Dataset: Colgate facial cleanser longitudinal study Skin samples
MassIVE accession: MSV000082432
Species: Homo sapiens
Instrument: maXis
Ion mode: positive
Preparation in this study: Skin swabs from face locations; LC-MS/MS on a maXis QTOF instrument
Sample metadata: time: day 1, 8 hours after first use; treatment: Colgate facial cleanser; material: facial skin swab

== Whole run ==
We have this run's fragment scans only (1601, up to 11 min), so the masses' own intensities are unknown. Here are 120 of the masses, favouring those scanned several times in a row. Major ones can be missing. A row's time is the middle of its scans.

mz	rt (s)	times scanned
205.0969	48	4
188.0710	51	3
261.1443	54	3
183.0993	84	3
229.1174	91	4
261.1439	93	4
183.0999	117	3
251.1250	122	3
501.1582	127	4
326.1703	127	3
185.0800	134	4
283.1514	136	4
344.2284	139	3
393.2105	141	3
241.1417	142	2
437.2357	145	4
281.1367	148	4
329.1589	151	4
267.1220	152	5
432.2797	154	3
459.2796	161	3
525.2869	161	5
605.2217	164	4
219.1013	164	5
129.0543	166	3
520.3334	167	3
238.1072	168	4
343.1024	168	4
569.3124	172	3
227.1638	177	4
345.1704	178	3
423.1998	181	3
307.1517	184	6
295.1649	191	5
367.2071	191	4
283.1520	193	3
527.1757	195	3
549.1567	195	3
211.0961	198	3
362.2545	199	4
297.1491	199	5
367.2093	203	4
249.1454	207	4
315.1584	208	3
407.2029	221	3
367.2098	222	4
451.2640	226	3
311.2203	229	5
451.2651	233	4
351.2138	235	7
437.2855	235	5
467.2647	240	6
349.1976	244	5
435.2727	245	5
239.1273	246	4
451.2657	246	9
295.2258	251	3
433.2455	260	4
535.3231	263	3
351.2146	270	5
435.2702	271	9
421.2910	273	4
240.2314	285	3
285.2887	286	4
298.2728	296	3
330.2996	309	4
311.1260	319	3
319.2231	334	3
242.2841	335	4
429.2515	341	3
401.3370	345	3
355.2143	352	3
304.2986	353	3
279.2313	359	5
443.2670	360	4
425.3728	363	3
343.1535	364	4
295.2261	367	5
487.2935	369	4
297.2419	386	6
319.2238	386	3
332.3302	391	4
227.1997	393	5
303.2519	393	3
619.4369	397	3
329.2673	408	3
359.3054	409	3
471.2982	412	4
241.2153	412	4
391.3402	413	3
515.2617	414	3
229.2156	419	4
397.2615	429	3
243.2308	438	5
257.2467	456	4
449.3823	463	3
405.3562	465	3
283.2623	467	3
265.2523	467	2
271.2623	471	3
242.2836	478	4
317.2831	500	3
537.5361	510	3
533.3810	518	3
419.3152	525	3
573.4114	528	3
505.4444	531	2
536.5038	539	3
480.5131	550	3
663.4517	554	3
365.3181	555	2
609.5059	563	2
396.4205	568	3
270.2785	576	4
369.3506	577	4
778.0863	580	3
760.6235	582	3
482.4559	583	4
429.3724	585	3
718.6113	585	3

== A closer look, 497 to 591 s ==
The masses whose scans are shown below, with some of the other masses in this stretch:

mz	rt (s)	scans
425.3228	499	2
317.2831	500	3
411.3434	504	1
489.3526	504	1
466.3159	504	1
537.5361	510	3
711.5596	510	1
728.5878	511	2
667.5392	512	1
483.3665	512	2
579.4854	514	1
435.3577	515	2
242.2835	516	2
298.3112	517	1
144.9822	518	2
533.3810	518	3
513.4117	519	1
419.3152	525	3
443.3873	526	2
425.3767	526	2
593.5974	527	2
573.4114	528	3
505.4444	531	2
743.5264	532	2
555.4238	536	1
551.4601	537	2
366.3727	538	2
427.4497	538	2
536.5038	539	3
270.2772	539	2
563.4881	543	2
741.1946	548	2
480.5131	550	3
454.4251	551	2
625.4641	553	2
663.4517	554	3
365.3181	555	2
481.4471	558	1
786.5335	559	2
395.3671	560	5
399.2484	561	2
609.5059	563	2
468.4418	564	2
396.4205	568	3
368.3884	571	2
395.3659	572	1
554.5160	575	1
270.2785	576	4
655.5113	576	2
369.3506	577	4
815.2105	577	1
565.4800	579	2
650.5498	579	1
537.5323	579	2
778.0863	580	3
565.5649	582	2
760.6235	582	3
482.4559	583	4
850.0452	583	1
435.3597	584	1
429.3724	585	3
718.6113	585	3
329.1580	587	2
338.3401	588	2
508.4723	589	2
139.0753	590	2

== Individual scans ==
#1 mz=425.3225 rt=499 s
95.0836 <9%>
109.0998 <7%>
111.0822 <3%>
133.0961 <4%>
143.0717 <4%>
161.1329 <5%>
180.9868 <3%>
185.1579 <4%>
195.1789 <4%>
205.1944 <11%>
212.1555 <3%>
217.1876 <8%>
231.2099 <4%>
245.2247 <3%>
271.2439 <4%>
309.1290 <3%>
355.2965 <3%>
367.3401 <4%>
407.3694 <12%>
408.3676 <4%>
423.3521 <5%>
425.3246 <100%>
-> By mass alone: 161.1329 C12H17+, 133.0961 C5H13N2O2+. No confident formula. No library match.

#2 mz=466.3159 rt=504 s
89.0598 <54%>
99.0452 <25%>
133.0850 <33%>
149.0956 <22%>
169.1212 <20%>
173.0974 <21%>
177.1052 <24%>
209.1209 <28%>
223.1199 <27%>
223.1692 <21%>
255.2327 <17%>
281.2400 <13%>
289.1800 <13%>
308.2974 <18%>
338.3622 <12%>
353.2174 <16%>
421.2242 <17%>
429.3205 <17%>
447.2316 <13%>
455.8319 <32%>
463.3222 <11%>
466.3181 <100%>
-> By mass alone: 99.0452 C5H7O2+, 89.0598 C4H9O2+. Often a marker: 89.0598 (polyethylene glycol unit); isomers are possible. No confident formula. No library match.

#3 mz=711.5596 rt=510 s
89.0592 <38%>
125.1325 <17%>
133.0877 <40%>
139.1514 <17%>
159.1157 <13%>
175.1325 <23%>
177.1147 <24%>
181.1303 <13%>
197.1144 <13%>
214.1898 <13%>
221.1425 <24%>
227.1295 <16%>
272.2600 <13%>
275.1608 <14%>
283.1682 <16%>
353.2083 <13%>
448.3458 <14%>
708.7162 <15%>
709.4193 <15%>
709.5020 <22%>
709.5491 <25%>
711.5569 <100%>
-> Best ion formula, uncertain: C38H79O11+. This scan alone may not settle the call. Much of the strong signal is not assigned to this ion.

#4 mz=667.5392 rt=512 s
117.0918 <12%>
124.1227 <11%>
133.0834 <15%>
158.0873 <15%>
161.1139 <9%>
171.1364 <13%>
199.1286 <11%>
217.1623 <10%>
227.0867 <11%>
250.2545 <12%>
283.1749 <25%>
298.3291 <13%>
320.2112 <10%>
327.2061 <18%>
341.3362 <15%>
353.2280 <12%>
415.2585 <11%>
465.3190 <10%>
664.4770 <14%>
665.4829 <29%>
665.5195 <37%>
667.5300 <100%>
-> Best ion formula, uncertain: C36H75O10+. This scan alone may not settle the call.

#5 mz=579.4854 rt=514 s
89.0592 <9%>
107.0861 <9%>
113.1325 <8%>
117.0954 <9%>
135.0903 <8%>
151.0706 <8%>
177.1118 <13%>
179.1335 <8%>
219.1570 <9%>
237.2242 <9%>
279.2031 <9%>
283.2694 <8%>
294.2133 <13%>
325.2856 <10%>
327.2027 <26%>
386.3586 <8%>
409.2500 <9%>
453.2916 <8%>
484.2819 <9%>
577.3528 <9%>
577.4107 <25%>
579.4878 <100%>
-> By mass alone: 113.1325 C8H17+, 107.0861 C8H11+, 89.0592 C4H9O2+. Often a marker: 89.0592 (polyethylene glycol unit); isomers are possible. No confident formula. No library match.

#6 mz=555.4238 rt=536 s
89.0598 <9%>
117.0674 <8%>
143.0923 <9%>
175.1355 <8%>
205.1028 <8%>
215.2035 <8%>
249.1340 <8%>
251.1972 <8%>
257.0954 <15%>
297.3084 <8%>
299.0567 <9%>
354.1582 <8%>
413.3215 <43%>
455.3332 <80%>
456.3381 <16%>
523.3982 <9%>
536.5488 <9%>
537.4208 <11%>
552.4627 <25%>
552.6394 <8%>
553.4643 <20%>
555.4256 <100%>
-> Neutral losses: CH4O to 523.3982. By mass alone: 89.0598 C4H9O2+. No confident formula. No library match.

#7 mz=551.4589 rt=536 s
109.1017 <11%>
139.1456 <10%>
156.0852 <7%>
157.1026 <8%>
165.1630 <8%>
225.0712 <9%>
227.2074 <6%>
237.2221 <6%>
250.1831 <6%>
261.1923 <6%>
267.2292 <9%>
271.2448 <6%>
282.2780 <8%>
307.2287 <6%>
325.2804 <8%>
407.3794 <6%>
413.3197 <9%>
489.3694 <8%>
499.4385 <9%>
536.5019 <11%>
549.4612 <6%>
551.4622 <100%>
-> Best ion formula, uncertain: C32H64NaO5+. Another ion of the same compound would help confirm this.

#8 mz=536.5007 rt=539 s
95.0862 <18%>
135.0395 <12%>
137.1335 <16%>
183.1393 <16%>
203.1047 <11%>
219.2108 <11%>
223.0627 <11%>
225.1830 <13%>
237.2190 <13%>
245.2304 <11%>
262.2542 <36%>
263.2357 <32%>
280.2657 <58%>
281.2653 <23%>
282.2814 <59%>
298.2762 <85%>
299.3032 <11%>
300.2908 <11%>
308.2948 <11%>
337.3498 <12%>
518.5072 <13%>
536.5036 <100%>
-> Composition C34H66NO3+; not identified further. This scan alone may not settle the call.

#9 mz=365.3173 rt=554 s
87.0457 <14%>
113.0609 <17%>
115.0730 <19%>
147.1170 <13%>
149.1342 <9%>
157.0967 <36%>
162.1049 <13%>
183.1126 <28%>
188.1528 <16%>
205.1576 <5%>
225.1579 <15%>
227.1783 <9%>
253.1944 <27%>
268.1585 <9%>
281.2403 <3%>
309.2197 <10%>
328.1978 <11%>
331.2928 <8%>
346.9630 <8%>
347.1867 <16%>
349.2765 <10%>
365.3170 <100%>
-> Best ion formula, uncertain: C27H41+. This scan alone may not settle the call. Much of the strong signal is not assigned to this ion.

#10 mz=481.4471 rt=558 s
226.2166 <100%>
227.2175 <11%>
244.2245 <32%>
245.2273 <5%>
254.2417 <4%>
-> Best ion formula, uncertain: C30H58NO3+. The selected precursor is its M+1 isotope peak.

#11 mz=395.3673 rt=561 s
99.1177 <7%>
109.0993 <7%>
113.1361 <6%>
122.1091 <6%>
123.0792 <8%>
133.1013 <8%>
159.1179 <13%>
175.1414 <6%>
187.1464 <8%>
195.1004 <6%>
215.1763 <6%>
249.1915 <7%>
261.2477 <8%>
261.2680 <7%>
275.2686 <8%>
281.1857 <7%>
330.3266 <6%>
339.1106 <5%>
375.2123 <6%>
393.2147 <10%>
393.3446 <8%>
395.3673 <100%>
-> Composition C29H47+; not identified further. This scan alone may not settle the call.

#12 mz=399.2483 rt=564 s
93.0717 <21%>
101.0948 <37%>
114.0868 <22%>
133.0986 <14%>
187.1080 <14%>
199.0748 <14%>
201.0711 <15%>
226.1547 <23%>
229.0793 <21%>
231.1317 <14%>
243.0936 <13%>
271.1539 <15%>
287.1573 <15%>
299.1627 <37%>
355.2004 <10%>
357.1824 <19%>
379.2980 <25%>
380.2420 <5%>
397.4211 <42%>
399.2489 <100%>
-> Composition C18H40O7P+; not identified further. This scan alone may not settle the call.

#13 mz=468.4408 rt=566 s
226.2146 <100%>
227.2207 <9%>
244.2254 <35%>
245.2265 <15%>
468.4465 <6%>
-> Best ion formula, uncertain: C29H58NO3+. This scan alone may not settle the call.
Peak formulas, by exact mass: 244.2254 C14H30NO2+; 226.2146 C14H28NO+

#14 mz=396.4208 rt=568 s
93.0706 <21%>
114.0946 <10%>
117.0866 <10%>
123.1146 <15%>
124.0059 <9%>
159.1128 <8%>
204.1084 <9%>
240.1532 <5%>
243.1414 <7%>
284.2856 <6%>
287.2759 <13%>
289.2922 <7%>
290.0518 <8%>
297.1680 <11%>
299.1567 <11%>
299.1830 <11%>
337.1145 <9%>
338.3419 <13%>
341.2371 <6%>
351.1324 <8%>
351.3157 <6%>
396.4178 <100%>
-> Best ion formula, uncertain: C26H54NO+. This scan alone may not settle the call.

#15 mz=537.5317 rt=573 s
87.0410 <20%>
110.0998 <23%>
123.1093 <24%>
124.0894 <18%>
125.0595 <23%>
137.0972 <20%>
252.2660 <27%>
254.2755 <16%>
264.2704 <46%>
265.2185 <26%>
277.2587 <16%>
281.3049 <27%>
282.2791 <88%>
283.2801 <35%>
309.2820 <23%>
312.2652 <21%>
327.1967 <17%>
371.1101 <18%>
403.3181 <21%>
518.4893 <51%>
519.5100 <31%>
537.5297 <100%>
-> Best ion formula, uncertain: C34H69N2O2+. This scan alone may not settle the call. Much of the strong signal is not assigned to this ion.

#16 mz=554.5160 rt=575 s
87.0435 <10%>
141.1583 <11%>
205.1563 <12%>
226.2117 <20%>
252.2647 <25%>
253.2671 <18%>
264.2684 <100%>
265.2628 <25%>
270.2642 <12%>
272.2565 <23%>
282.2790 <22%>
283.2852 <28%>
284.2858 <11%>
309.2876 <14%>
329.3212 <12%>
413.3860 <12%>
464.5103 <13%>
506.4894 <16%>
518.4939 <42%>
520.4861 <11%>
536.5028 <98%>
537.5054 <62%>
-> Probably Cer 34:1;O3, C34H67NO4, as [M+H]+.
Peak formulas, by exact mass: 536.5028 C34H66NO3+ (H2O lost); 518.4939 C34H64NO2+ (2 H2O lost); 506.4894 C33H64NO2+ (CH4O2 lost); 282.2790 C18H36NO+; 272.2565 C16H34NO2+; 264.2684 C18H34N+; 87.0435 C4H7O2+

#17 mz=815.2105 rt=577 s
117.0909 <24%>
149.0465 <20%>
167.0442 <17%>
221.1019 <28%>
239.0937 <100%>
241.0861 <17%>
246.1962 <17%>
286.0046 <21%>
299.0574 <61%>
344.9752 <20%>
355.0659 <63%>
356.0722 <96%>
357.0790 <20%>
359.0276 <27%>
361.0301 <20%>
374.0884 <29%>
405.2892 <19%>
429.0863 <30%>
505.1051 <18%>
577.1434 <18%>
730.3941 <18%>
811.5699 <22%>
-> Likely siloxane background ion. This scan alone may not settle the call.

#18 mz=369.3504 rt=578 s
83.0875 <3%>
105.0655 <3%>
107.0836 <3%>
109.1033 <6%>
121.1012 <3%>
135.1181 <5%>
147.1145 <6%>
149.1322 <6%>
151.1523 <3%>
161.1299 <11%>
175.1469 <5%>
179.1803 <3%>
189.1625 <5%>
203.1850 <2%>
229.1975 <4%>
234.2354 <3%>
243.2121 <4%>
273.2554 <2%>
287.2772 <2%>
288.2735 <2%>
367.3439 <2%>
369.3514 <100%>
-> Composition C27H45+; not identified further.

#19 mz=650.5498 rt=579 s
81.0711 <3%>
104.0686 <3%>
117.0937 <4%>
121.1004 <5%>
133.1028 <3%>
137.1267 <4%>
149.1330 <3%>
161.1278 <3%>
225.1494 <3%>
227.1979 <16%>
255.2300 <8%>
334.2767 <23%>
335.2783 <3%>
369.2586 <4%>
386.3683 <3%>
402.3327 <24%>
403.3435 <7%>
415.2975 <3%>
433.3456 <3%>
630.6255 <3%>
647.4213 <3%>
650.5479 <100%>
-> By mass alone: 149.1330 C11H17+, 81.0711 C6H9+. No confident formula. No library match.

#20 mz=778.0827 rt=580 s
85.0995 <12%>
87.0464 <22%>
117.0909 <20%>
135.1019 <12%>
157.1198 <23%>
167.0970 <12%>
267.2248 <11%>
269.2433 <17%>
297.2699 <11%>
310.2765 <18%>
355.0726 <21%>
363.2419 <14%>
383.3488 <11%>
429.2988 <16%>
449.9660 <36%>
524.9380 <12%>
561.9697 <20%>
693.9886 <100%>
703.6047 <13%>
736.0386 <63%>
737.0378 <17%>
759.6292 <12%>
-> Neutral losses: C3H6 to 736.0386. By mass alone: 135.1019 C6H15O3+. No confident formula. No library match.

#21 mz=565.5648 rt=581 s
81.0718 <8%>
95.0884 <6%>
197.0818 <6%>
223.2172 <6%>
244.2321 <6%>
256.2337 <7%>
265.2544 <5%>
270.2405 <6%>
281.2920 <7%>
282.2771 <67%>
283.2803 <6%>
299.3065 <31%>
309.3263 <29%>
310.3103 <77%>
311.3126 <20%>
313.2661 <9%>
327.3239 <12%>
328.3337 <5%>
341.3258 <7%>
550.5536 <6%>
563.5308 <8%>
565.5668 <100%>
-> Best ion formula, uncertain: C36H73N2O2+.
Ranked candidates for C36H72N2O2 [M+H]+: N-[2-(hexadecanoylamino)ethyl]octadecanamide, CCCCCCCCCCCCCCCCCC(=O)NCCNC(=O)CCCCCCCCCCCCCCC (30%); N-[4-(hexadecanoylamino)butyl]hexadecanamide, CCCCCCCCCCCCCCCC(=O)NCCCCNC(=O)CCCCCCCCCCCCCCC (4%); other (66%)
Peak formulas, by exact mass: 565.5668 C36H73N2O2+ precursor; 327.3239 C21H43O2+; 310.3103 C20H40NO+; 309.3263 C20H41N2+; 299.3065 C18H39N2O+; 282.2771 C18H36NO+; 270.2405 C16H32NO2+; 265.2544 C18H33O+; 223.2172 C14H27N2+

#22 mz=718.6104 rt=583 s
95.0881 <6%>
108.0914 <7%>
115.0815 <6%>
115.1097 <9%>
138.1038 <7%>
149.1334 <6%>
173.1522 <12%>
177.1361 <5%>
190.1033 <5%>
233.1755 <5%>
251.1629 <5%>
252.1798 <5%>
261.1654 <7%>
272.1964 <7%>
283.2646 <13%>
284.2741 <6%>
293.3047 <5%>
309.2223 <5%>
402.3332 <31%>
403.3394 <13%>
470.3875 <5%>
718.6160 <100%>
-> By mass alone: 149.1334 C11H17+. No confident formula. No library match.

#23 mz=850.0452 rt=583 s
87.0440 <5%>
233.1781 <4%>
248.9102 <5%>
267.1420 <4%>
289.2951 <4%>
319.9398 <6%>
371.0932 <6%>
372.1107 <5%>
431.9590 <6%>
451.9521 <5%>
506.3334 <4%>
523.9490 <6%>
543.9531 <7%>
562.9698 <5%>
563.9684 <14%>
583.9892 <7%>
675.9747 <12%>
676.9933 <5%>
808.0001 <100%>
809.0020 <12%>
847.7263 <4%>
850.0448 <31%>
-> Neutral losses: C3H6 to 808.0001. By mass alone: 87.0440 C4H7O2+. No confident formula. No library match.

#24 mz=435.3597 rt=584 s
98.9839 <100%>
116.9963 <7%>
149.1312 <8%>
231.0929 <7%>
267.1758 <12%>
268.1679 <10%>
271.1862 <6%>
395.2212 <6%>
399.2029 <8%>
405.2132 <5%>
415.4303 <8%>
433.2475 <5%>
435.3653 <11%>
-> Composition C24H52O4P+; not identified further. Class: Organic phosphoric acids and derivatives. This scan alone may not settle the call.
Ranked candidates for C24H51O4P [M+H]+: Tris(2-ethylhexyl)phosphate, CCCCC(CC)COP(=O)(OCC(CC)CCCC)OCC(CC)CCCC (47%); didodecyl hydrogen phosphate, CCCCCCCCCCCCOP(=O)(O)OCCCCCCCCCCCC (4%); other (49%)
Peak formulas, by exact mass: 149.1312 C11H17+; 98.9839 H4O4P+

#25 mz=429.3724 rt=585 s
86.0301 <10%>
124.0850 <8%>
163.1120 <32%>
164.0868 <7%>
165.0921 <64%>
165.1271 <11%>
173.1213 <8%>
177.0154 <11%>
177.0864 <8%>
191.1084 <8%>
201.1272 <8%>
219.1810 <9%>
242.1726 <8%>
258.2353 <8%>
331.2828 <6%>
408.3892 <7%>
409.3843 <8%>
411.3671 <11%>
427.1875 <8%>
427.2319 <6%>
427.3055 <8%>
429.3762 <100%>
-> Candidate ion formulas, none certain: C29H49O2+, score 0.35. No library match.

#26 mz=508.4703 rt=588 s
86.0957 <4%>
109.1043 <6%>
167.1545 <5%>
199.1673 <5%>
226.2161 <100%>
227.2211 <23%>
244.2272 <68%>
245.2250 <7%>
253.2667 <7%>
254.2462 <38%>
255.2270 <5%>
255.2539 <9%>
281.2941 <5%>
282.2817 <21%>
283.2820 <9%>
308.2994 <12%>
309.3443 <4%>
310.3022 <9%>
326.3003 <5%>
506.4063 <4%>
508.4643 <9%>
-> Probably Cer 32:2;O2, C32H61NO3, as [M+H]+.
Peak formulas, by exact mass: 254.2462 C16H32NO+; 245.2250 C18H29+; 244.2272 C14H30NO2+; 226.2161 C14H28NO+; 86.0957 C5H12N+

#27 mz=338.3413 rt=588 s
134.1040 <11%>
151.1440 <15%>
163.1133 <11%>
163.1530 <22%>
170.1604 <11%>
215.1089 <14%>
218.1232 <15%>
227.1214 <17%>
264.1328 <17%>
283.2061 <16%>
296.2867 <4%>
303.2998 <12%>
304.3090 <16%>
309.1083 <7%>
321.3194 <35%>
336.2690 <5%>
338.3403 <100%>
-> Composition C22H44NO+; not identified further. This scan alone may not settle the call.

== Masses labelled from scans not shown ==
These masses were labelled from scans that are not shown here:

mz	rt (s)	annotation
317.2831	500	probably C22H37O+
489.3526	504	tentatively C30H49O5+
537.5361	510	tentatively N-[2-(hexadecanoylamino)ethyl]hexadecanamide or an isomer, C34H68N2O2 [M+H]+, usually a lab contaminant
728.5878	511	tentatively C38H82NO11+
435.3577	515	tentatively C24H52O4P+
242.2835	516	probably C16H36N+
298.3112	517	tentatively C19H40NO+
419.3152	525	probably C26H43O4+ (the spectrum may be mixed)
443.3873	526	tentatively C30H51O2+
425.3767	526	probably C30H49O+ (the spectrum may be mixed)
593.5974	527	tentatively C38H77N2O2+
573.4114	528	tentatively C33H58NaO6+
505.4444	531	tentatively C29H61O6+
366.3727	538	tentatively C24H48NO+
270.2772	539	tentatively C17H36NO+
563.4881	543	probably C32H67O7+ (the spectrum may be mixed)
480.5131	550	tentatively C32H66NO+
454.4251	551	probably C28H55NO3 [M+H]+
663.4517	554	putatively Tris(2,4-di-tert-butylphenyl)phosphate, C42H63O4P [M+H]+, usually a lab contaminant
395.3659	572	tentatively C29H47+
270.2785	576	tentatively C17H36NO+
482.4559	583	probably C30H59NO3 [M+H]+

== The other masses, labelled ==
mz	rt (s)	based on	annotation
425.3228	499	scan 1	not assigned
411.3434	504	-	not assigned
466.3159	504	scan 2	not assigned
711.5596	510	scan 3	tentatively C38H79O11+ (the spectrum may be mixed)
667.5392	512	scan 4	tentatively C36H75O10+
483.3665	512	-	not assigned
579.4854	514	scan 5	not assigned
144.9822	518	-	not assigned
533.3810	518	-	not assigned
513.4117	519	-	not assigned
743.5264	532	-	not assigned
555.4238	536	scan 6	not assigned
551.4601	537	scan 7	tentatively C32H64NaO5+
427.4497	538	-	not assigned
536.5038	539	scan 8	probably C34H66NO3+
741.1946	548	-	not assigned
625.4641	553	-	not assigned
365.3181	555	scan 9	tentatively C27H41+ (the spectrum may be mixed)
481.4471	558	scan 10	perhaps an isotope peak of C30H58NO3+
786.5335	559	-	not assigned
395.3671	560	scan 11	probably C29H47+
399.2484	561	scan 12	probably C18H40O7P+
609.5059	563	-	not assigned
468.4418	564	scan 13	tentatively C29H58NO3+
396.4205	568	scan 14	tentatively C26H54NO+
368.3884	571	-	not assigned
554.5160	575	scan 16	likely Cer 34:1;O3, C34H67NO4 [M+H]+
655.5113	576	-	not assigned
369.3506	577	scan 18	probably C27H45+
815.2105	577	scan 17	probably a siloxane background ion
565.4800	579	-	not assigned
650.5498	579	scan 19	not assigned
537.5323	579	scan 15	tentatively C34H69N2O2+ (the spectrum may be mixed)
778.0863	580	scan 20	not assigned
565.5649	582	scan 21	tentatively C36H73N2O2+
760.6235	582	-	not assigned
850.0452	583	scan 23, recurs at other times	not assigned (perhaps background, or a peak's tail)
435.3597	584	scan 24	probably C24H52O4P+
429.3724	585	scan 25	not assigned
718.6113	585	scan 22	not assigned
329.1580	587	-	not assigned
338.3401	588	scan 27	probably C22H44NO+
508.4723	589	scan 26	likely Cer 32:2;O2, C32H61NO3 [M+H]+
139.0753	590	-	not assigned